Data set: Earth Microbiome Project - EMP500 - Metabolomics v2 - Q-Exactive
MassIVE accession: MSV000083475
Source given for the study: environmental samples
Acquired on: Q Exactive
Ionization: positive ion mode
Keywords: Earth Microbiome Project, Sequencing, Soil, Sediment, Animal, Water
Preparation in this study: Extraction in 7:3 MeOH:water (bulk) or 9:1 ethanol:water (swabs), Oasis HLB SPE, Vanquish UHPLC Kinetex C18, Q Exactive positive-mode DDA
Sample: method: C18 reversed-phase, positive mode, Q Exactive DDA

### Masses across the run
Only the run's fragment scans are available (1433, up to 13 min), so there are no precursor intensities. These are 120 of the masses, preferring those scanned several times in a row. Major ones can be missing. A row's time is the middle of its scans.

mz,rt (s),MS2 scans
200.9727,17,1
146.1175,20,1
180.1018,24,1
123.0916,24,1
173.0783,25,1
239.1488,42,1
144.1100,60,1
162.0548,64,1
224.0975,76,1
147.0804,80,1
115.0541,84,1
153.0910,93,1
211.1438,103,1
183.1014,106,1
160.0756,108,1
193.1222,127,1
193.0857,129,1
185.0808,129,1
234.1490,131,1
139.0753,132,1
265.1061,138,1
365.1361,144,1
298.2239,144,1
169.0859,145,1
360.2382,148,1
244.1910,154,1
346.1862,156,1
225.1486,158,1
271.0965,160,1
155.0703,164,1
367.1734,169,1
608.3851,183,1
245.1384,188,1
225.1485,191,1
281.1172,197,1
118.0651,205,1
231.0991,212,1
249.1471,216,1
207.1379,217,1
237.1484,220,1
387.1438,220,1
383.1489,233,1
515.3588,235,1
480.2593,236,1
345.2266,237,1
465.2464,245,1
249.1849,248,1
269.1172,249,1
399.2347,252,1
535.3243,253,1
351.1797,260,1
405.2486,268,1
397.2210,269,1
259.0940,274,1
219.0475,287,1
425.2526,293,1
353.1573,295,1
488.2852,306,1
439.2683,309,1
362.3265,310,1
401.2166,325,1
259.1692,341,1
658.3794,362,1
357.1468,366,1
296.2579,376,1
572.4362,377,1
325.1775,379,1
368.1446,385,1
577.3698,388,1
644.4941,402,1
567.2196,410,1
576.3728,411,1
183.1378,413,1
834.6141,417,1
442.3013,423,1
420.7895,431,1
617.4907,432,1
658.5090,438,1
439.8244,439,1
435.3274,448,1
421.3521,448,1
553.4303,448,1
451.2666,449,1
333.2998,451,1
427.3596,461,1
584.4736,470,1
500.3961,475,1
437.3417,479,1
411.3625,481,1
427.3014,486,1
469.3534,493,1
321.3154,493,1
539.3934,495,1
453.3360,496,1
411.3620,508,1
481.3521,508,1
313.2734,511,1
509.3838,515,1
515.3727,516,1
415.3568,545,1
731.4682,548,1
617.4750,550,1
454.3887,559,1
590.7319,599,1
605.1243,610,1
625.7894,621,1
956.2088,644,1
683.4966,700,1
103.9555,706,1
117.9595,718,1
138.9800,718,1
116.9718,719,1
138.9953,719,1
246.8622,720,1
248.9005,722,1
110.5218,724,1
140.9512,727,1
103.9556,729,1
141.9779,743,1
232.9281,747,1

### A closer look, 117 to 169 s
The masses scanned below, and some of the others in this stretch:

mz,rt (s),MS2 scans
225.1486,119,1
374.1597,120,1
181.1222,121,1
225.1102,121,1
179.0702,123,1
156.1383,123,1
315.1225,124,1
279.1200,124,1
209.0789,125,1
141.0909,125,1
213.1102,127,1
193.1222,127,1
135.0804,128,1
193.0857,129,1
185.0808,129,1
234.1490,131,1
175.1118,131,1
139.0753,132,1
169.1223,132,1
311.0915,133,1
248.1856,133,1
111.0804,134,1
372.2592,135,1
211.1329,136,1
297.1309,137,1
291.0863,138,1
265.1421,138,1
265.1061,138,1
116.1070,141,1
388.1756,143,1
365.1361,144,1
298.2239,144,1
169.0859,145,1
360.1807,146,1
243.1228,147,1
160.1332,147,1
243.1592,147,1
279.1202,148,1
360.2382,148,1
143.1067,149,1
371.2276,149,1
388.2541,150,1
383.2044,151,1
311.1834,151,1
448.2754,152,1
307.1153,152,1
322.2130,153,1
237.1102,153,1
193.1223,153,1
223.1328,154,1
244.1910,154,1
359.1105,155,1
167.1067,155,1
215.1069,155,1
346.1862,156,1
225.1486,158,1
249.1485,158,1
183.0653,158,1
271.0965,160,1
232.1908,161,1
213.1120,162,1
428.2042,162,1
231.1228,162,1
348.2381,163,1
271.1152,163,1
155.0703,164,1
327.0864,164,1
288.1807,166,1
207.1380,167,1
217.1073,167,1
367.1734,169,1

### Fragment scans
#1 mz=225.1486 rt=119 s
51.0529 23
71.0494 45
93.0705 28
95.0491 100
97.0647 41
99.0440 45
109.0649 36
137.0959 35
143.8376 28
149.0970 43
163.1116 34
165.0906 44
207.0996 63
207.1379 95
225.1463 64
Ion C13H21O3+, likely [M+H]+ of C13H20O3; structure open. Likely class: Fatty Acyls.
Structure candidates for C13H20O3 [M+H]+, most likely first: Furfuryl octanoate, CCCCCCCC(=O)OCc1ccco1: 0.41; CCCCCCC(=O)OC=CC=C(C)C=O (in silico): 0.03; not listed: 0.56
Assigned peaks: 71.0494 C4H7O+; 93.0705 C7H9+; 95.0491 C6H7O+; 97.0647 C6H9O+; 99.0440 C5H7O2+; 109.0649 C7H9O+; 137.0959 C9H13O+ (C4H8O2 lost); 149.0970 C10H13O+ (C3H8O2 lost); 163.1116 C11H15O+ (C2H6O2 lost); 165.0906 C10H13O2+ (C3H8O lost); 207.1379 C13H19O2+ (H2O lost); 225.1463 precursor

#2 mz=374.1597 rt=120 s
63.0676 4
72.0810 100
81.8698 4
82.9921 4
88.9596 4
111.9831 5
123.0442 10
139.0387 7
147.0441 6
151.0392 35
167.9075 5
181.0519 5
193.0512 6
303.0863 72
Composition C20H24NO6+; not identified further. Likely class: Flavonoids.
Assigned peaks: 72.0810 C4H10N+; 123.0442 C7H7O2+; 139.0387 C7H7O3+; 147.0441 C9H7O2+; 151.0392 C8H7O3+; 303.0863 C16H15O6+ (C4H9N lost)

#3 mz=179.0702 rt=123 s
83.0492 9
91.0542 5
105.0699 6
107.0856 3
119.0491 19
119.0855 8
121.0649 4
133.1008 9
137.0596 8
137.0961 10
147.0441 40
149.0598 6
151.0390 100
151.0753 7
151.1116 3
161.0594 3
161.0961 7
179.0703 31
Composition C10H11O3+; not identified further.
Assigned peaks: 83.0492 C5H7O+ (C5H4O2 lost); 91.0542 C7H7+ (C3H4O3 lost); 105.0699 C8H9+ (C2H2O3 lost); 119.0491 C8H7O+ (C2H4O2 lost); 121.0649 C8H9O+ (C2H2O2 lost); 137.0596 C8H9O2+ (C2H2O lost); 147.0441 C9H7O2+ (CH4O lost); 149.0598 C9H9O2+ (CH2O lost); 151.0390 C8H7O3+ (C2H4 lost); 151.0753 C9H11O2+ (CO lost); 179.0703 precursor

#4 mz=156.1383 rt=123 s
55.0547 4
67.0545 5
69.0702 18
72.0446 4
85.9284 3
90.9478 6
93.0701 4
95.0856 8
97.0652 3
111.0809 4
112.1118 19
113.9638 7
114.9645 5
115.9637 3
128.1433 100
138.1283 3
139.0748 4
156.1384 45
Composition C9H18NO+; not identified further.
Assigned peaks: 55.0547 C4H7+; 67.0545 C5H7+ (C4H11NO lost); 69.0702 C5H9+ (C4H9NO lost); 72.0446 C3H6NO+ (C6H12 lost); 93.0701 C7H9+; 95.0856 C7H11+ (C2H7NO lost); 111.0809 C7H11O+ (C2H7N lost); 112.1118 C7H14N+ (C2H4O lost); 128.1433 C8H18N+ (CO lost); 156.1384 precursor

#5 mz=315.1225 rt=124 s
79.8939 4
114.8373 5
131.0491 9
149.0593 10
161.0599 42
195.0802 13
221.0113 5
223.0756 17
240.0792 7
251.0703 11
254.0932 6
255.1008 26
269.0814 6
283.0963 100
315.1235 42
Composition C18H19O5+; not identified further. A better scan would help confirm this.
Assigned peaks: 131.0491 C9H7O+; 149.0593 C9H9O2+; 161.0599 C10H9O2+; 195.0802 C14H11O+; 223.0756 C15H11O2+ (C3H8O3 lost); 251.0703 C16H11O3+; 255.1008 C16H15O3+ (C2H4O2 lost); 269.0814 C16H13O4+ (C2H6O lost); 283.0963 C17H15O4+ (CH4O lost); 315.1235 precursor

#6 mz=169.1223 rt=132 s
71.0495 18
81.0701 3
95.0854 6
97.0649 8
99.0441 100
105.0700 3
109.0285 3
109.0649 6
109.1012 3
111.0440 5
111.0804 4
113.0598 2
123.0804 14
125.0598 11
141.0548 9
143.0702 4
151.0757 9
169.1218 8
Composition C10H17O2+; not identified further.
Assigned peaks: 71.0495 C4H7O+ (C6H10O lost); 95.0854 C7H11+ (C3H6O2 lost); 97.0649 C6H9O+ (C4H8O lost); 99.0441 C5H7O2+ (C5H10 lost); 109.0649 C7H9O+ (C3H8O lost); 111.0440 C6H7O2+ (C4H10 lost); 111.0804 C7H11O+ (C3H6O lost); 123.0804 C8H11O+ (C2H6O lost); 125.0598 C7H9O2+ (C3H8 lost); 169.1218 precursor

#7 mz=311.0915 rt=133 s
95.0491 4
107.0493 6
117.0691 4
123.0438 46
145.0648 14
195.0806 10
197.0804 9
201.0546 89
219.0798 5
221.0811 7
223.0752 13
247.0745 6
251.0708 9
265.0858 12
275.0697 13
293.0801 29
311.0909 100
Composition C18H15O5+; not identified further.
Assigned peaks: 95.0491 C6H7O+; 107.0493 C7H7O+; 117.0691 C9H9+; 123.0438 C7H7O2+; 145.0648 C10H9O+; 195.0806 C14H11O+; 201.0546 C12H9O3+; 219.0798 C16H11O+ (C2H4O4 lost); 223.0752 C15H11O2+ (C3H4O3 lost); 247.0745 C17H11O2+ (CH2O2 + H2O lost); 251.0708 C16H11O3+ (C2H4O2 lost); 265.0858 C17H13O3+ (CH2O2 lost); 275.0697 C18H11O3+ (2 H2O lost); 293.0801 C18H13O4+ (H2O lost); 311.0909 precursor

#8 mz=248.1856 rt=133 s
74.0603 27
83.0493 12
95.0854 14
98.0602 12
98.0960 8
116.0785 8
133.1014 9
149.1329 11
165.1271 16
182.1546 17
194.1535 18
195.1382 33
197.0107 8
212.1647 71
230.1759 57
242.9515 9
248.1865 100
Ion C12H26NO4+, likely [M+H]+ of C12H25NO4; structure open.
Assigned peaks: 74.0603 C3H8NO+; 83.0493 C5H7O+; 95.0854 C7H11+; 98.0602 C5H8NO+; 98.0960 C6H12N+; 133.1014 C10H13+; 149.1329 C11H17+; 165.1271 C11H17O+; 182.1546 C11H20NO+; 194.1535 C12H20NO+ (3 H2O lost); 195.1382 C12H19O2+ (2 H2O + NH3 lost); 212.1647 C12H22NO2+ (2 H2O lost); 230.1759 C12H24NO3+ (H2O lost); 248.1865 precursor

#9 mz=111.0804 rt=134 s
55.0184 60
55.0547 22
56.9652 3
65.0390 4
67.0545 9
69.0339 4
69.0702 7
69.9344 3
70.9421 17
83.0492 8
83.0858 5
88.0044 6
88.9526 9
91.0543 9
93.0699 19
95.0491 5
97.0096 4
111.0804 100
Composition C7H11O+; not identified further.
Assigned peaks: 55.0184 C3H3O+ (C4H8 lost); 55.0547 C4H7+ (C3H4O lost); 65.0390 C5H5+ (C2H6O lost); 67.0545 C5H7+ (C2H4O lost); 69.0339 C4H5O+ (C3H6 lost); 69.0702 C5H9+ (C2H2O lost); 83.0492 C5H7O+ (C2H4 lost); 83.0858 C6H11+ (CO lost); 93.0699 C7H9+ (H2O lost); 95.0491 C6H7O+ (CH4 lost); 111.0804 precursor

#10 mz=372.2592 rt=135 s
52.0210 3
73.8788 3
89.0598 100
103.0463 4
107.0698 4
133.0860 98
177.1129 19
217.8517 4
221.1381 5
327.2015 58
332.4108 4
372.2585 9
Ion C16H38NO8+, likely [M+NH4]+ of C16H34O8; structure open. Likely class: Organooxygen compounds.
Structure candidates for C16H34O8 [M+NH4]+, most likely first: CCOCCOCCOCCOCCOCCOCCOCCO: 0.20; not listed: 0.80
Assigned peaks: 89.0598 C4H9O2+; 133.0860 C6H13O3+; 177.1129 C8H17O4+; 327.2015 C14H31O8+ (C2H7N lost); 372.2585 precursor

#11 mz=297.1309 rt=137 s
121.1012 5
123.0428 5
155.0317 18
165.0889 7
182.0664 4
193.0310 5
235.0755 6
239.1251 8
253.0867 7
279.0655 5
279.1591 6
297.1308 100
Tentative composition C13H22NaO6+.
Assigned peaks: 121.1012 C9H13+; 155.0317 C5H8NaO4+; 165.0889 C8H14NaO2+; 239.1251 C11H20NaO4+ (C2H2O2 lost); 297.1308 precursor

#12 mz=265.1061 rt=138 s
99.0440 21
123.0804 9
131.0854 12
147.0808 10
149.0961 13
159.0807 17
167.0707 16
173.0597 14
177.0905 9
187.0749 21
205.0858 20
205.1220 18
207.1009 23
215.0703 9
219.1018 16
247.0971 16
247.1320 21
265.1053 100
Neutral losses: CH2O2 to 219.1018, C2H4O2 to 205.0858. Small ions: 167.0707 C9H11O3+, 149.0961 C10H13O+, 131.0854 C10H11+, 123.0804 C8H11O+, 99.0440 C5H7O2+. No formula scored well. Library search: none.

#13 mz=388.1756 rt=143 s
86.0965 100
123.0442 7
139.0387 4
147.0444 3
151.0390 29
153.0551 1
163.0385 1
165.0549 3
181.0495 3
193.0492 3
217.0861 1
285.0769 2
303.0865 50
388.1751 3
Composition C21H26NO6+; not identified further. Likely class: Flavonoids.
Assigned peaks: 86.0965 C5H12N+; 123.0442 C7H7O2+; 151.0390 C8H7O3+; 303.0865 C16H15O6+ (C5H11N lost); 388.1751 precursor

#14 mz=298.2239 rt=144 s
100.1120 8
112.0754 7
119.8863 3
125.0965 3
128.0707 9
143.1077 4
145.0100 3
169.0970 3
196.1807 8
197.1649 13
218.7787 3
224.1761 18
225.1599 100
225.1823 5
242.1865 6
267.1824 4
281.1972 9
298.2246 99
Ion C14H28N5O2+; neutral C14H27N5O2, RDBE 4; structure open.
Assigned peaks: 100.1120 C6H14N+; 112.0754 C6H10NO+; 128.0707 C6H10NO2+; 196.1807 C11H22N3+; 197.1649 C11H21N2O+; 224.1761 C12H22N3O+ (C2H6N2O lost); 225.1599 C12H21N2O2+ (C2H7N3 lost); 242.1865 C12H24N3O2+ (C2H4N2 lost); 267.1824 C13H23N4O2+ (CH5N lost); 281.1972 C14H25N4O2+ (NH3 lost); 298.2246 precursor

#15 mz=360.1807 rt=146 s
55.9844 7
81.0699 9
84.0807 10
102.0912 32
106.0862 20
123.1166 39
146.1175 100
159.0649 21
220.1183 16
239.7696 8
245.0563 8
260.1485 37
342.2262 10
Tentative composition C20H26NO5+.
Assigned peaks: 81.0699 C6H9+; 84.0807 C5H10N+; 102.0912 C5H12NO+; 106.0862 C4H12NO2+; 123.1166 C9H15+; 146.1175 C7H16NO2+; 159.0649 C7H11O4+; 220.1183 C9H18NO5+; 260.1485 C12H22NO5+

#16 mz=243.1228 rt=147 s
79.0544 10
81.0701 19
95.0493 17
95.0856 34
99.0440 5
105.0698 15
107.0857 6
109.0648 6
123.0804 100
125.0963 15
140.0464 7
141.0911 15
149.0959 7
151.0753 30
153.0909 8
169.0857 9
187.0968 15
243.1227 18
Composition C12H19O5+; not identified further.
Assigned peaks: 79.0544 C6H7+; 81.0701 C6H9+; 95.0493 C6H7O+; 95.0856 C7H11+; 99.0440 C5H7O2+; 105.0698 C8H9+; 107.0857 C8H11+; 109.0648 C7H9O+; 123.0804 C8H11O+; 125.0963 C8H13O+; 141.0911 C8H13O2+; 149.0959 C10H13O+ (C2H6O4 lost); 151.0753 C9H11O2+ (C3H8O3 lost); 153.0909 C9H13O2+ (C3H6O3 lost); 169.0857 C9H13O3+ (C3H6O2 lost); 187.0968 C9H15O4+ (C3H4O lost); 243.1227 precursor

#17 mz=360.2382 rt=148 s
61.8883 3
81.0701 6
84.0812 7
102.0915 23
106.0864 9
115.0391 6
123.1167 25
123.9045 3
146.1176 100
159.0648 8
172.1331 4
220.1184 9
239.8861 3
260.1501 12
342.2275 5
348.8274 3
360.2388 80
Ion C18H34NO6+, likely [M+H]+ of C18H33NO6; structure open.
Structure candidates for C18H33NO6 [M+H]+, most likely first: COC(=O)CCC(=O)OC1CC(C)(C)N(OCC(C)(C)O)C(C)(C)C1: 0.04; CC(C)(O)CON1C(C)(C)CC(OC(=O)CCCC(=O)O)CC1(C)C: 0.03; CC1(C)CC(O)CC(C)(C)N1CCOCCOC(=O)CCCC(=O)O (in silico): 0.03; not listed: 0.90
Assigned peaks: 81.0701 C6H9+; 84.0812 C5H10N+; 102.0915 C5H12NO+; 106.0864 C4H12NO2+; 115.0391 C5H7O3+; 123.1167 C9H15+; 146.1176 C7H16NO2+; 159.0648 C7H11O4+; 220.1184 C9H18NO5+; 260.1501 C12H22NO5+; 342.2275 C18H32NO5+ (H2O lost); 360.2388 precursor

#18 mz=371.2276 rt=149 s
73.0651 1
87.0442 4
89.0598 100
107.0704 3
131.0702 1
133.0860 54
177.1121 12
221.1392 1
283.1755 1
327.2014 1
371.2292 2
Composition C16H35O9+; not identified further. Likely class: Organooxygen compounds.
Assigned peaks: 89.0598 C4H9O2+; 133.0860 C6H13O3+; 177.1121 C8H17O4+; 371.2292 precursor

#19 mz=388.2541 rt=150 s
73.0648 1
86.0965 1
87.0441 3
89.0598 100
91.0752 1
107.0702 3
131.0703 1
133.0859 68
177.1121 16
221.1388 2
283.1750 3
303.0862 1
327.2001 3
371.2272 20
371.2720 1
Best structure, with high confidence: Octaethylene glycol, OCCOCCOCCOCCOCCOCCOCCOCCO (C16H34O9, [M+NH4]+). Likely class: Organooxygen compounds.
Structure candidates for C16H34O9 [M+NH4]+, most likely first: Octaethylene glycol, OCCOCCOCCOCCOCCOCCOCCOCCO: 0.91; not listed: 0.09
Assigned peaks: 89.0598 C4H9O2+ (*CCOCCO); 133.0859 C6H13O3+ (*CCOCCOCCO); 177.1121 C8H17O4+ (*CCOCCOCCOCCO); 371.2272 C16H35O9+ (NH3 lost)

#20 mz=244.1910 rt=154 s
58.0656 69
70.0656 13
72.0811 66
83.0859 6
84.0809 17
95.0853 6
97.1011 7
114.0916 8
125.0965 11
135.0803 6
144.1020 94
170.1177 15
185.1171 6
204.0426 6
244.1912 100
Composition C13H26NO3+; not identified further.
Assigned peaks: 58.0656 C3H8N+; 70.0656 C4H8N+; 72.0811 C4H10N+; 83.0859 C6H11+; 84.0809 C5H10N+; 95.0853 C7H11+; 97.1011 C7H13+; 114.0916 C6H12NO+; 125.0965 C8H13O+; 144.1020 C7H14NO2+; 170.1177 C9H16NO2+ (C4H10O lost); 185.1171 C10H17O3+ (C3H9N lost); 244.1912 precursor

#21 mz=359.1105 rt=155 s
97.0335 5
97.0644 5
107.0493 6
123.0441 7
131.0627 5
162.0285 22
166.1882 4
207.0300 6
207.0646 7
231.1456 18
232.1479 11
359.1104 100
Tentative composition C17H20NaO7+. This ion alone may not settle the call.

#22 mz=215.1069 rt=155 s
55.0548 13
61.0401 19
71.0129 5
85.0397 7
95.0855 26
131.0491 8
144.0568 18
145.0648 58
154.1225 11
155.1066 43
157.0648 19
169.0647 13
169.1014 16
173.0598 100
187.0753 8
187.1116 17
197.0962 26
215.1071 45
Composition C14H15O2+; not identified further.
Assigned peaks: 55.0548 C4H7+; 71.0129 C3H3O2+; 95.0855 C7H11+; 131.0491 C9H7O+ (C5H8O lost); 144.0568 C10H8O+•; 145.0648 C10H9O+ (C4H6O lost); 157.0648 C11H9O+ (C3H6O lost); 169.0647 C12H9O+ (C2H6O lost); 169.1014 C13H13+ (CH2O2 lost); 173.0598 C11H9O2+ (C3H6 lost); 187.0753 C12H11O2+ (C2H4 lost); 187.1116 C13H15O+ (CO lost); 197.0962 C14H13O+ (H2O lost); 215.1071 precursor

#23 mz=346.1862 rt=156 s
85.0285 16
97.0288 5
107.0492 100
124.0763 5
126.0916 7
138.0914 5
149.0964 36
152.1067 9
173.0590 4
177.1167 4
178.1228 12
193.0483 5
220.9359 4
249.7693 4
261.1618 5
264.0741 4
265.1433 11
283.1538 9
Ion C16H28NO7+, likely [M+NH4]+ of C16H24O7; structure open.
Structure candidates for C16H24O7 [M+NH4]+, most likely first: Rhododendrin, CC(CCc1ccc(O)cc1)OC1OC(CO)C(O)C(O)C1O: 0.47; CC(O)CCc1ccc(OC2OC(CO)C(O)C(O)C2O)cc1: 0.21; not listed: 0.32
Assigned peaks: 85.0285 C4H5O2+; 97.0288 C5H5O2+; 107.0492 C7H7O+; 149.0964 C10H13O+; 152.1067 C9H14NO+; 178.1228 C11H16NO+; 265.1433 C15H21O4+; 283.1538 C15H23O5+ (CH5NO2 lost)

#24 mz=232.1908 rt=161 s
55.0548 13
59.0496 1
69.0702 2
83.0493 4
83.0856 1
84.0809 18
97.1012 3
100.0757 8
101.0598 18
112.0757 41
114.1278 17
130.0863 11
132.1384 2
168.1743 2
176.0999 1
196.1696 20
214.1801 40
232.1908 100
Ion C12H26NO3+, likely [M+H]+ of C12H25NO3; structure open.
Assigned peaks: 55.0548 C4H7+; 83.0493 C5H7O+; 84.0809 C5H10N+; 97.1012 C7H13+; 100.0757 C5H10NO+; 101.0598 C5H9O2+; 112.0757 C6H10NO+; 114.1278 C7H16N+; 130.0863 C6H12NO2+; 132.1384 C7H18NO+; 196.1696 C12H22NO+ (2 H2O lost); 214.1801 C12H24NO2+ (H2O lost); 232.1908 precursor

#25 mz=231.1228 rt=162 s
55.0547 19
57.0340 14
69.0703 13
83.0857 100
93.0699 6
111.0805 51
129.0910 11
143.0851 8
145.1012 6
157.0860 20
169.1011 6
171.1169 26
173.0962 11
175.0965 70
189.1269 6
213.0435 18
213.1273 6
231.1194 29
Composition C11H19O5+; not identified further.
Structure candidates for C11H18O5 [M+H]+, most likely first: 8-(oxiran-2-ylmethoxy)-8-oxooctanoic acid, O=C(O)CCCCCCC(=O)OCC1CO1: 0.20; not listed: 0.80
Assigned peaks: 55.0547 C4H7+; 57.0340 C3H5O+; 69.0703 C5H9+; 83.0857 C6H11+; 93.0699 C7H9+; 111.0805 C7H11O+; 129.0910 C7H13O2+; 157.0860 C8H13O3+ (C3H6O2 lost); 175.0965 C8H15O4+ (C3H4O lost)

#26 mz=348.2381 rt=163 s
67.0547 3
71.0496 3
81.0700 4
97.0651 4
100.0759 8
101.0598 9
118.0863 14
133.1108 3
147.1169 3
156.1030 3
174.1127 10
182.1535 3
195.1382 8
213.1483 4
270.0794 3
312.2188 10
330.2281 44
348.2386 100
Tentative composition C17H34NO6+.
Assigned peaks: 67.0547 C5H7+; 71.0496 C4H7O+; 81.0700 C6H9+; 97.0651 C6H9O+; 100.0759 C5H10NO+; 101.0598 C5H9O2+; 118.0863 C5H12NO2+; 147.1169 C11H15+; 174.1127 C8H16NO3+; 182.1535 C11H20NO+; 213.1483 C12H21O3+; 330.2281 C17H32NO5+ (H2O lost); 348.2386 precursor

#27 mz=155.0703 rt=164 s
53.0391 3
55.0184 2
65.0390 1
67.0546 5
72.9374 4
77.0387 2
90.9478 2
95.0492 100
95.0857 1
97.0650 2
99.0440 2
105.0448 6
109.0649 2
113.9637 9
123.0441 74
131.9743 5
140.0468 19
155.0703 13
Composition C8H11O3+; not identified further.
Assigned peaks: 67.0546 C5H7+ (C3H4O3 lost); 95.0492 C6H7O+ (C2H4O2 lost); 123.0441 C7H7O2+ (CH4O lost); 140.0468 C7H8O3+•; 155.0703 precursor

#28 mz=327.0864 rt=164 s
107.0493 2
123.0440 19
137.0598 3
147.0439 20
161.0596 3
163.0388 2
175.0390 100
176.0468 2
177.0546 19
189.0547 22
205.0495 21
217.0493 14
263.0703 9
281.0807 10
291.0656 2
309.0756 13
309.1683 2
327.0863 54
Composition C18H15O6+; not identified further. Likely class: Flavonoids.
Assigned peaks: 123.0440 C7H7O2+; 147.0439 C9H7O2+; 175.0390 C10H7O3+; 177.0546 C10H9O3+; 189.0547 C11H9O3+; 205.0495 C11H9O4+; 217.0493 C12H9O4+; 263.0703 C17H11O3+ (CH2O2 + H2O lost); 281.0807 C17H13O4+ (CH2O2 lost); 309.0756 C18H13O5+ (H2O lost); 327.0863 precursor

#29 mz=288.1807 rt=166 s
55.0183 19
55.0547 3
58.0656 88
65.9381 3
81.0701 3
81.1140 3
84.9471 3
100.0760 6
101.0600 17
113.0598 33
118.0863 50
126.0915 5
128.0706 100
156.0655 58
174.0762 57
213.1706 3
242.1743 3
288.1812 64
Composition C14H26NO5+; not identified further.
Assigned peaks: 55.0183 C3H3O+; 58.0656 C3H8N+; 100.0760 C5H10NO+; 101.0600 C5H9O2+; 113.0598 C6H9O2+; 118.0863 C5H12NO2+; 126.0915 C7H12NO+; 128.0706 C6H10NO2+; 156.0655 C7H10NO3+; 174.0762 C7H12NO4+; 288.1812 precursor

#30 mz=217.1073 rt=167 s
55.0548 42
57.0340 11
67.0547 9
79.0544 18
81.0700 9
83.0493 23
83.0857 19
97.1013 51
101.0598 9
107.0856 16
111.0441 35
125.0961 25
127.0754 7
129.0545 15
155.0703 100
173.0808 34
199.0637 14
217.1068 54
Tentative composition C10H17O5+.
Assigned peaks: 55.0548 C4H7+; 57.0340 C3H5O+; 67.0547 C5H7+; 79.0544 C6H7+; 81.0700 C6H9+; 83.0493 C5H7O+; 83.0857 C6H11+; 97.1013 C7H13+; 101.0598 C5H9O2+; 107.0856 C8H11+; 111.0441 C6H7O2+; 125.0961 C8H13O+ (C2H4O4 lost); 127.0754 C7H11O2+ (C3H6O3 lost); 129.0545 C6H9O3+ (C4H8O2 lost); 155.0703 C8H11O3+ (C2H6O2 lost); 173.0808 C8H13O4+ (C2H4O lost); 217.1068 precursor

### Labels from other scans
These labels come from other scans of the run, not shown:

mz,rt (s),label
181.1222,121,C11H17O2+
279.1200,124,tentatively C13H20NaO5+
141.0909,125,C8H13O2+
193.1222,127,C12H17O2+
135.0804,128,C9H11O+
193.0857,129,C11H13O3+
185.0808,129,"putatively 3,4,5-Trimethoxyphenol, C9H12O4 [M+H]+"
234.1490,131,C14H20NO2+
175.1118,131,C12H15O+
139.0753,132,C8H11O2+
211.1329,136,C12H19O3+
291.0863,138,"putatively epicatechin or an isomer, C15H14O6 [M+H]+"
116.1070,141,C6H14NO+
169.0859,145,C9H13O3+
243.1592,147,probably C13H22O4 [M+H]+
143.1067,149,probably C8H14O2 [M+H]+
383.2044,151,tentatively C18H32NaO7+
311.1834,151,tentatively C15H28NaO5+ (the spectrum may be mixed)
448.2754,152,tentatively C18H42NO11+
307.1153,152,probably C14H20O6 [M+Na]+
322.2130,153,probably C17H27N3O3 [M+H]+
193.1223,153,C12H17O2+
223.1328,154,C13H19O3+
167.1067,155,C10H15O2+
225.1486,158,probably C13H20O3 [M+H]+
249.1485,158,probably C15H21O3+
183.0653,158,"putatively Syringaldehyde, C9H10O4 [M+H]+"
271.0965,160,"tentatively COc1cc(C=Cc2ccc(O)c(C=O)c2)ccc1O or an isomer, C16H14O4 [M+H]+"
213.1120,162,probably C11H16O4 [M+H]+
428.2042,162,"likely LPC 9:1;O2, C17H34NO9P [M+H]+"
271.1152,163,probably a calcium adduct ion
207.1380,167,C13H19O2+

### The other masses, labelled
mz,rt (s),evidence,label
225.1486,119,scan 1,probably C13H20O3 [M+H]+
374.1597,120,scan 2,C20H24NO6+
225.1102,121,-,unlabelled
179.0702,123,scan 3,C10H11O3+
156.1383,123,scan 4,C9H18NO+
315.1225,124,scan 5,probably C18H19O5+
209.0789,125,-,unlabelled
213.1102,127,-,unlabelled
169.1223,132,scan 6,C10H17O2+
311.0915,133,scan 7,C18H15O5+
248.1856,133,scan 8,probably C12H25NO4 [M+H]+
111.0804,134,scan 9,C7H11O+
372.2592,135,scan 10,probably C16H34O8 [M+NH4]+
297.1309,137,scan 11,tentatively C13H22NaO6+
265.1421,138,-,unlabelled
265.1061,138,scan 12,unlabelled
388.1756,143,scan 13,C21H26NO6+
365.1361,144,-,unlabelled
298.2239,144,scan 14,C14H28N5O2+
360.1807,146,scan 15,tentatively C20H26NO5+
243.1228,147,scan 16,C12H19O5+
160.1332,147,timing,probably [M+NH4]+ of the molecule that gives 143.1067 (C8H14O2)
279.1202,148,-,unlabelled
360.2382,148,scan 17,probably C18H33NO6 [M+H]+
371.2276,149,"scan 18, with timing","probably [M+H]+ of the molecule that gives 388.2541 (Octaethylene glycol), usually a lab contaminant"
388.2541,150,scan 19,"Octaethylene glycol, C16H34O9 [M+NH4]+, usually a lab contaminant"
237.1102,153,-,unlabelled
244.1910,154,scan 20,C13H26NO3+
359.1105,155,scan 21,tentatively C17H20NaO7+
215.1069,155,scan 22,C14H15O2+
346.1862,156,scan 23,probably C16H24O7 [M+NH4]+
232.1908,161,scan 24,probably C12H25NO3 [M+H]+
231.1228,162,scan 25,C11H19O5+
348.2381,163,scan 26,tentatively C17H34NO6+
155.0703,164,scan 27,C8H11O3+
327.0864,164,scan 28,C18H15O6+
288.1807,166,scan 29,C14H26NO5+
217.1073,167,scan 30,tentatively C10H17O5+
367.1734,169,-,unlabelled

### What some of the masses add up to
- At 149 s, 2 masses probably come from one molecule, C8H14O2: 143.1067 [M+H]+ and 160.1332 [M+NH4]+.
- At 150 s, 2 masses probably come from one molecule, Octaethylene glycol (C16H34O9), usually a lab contaminant: 388.2541 [M+NH4]+ and 371.2276 [M+H]+.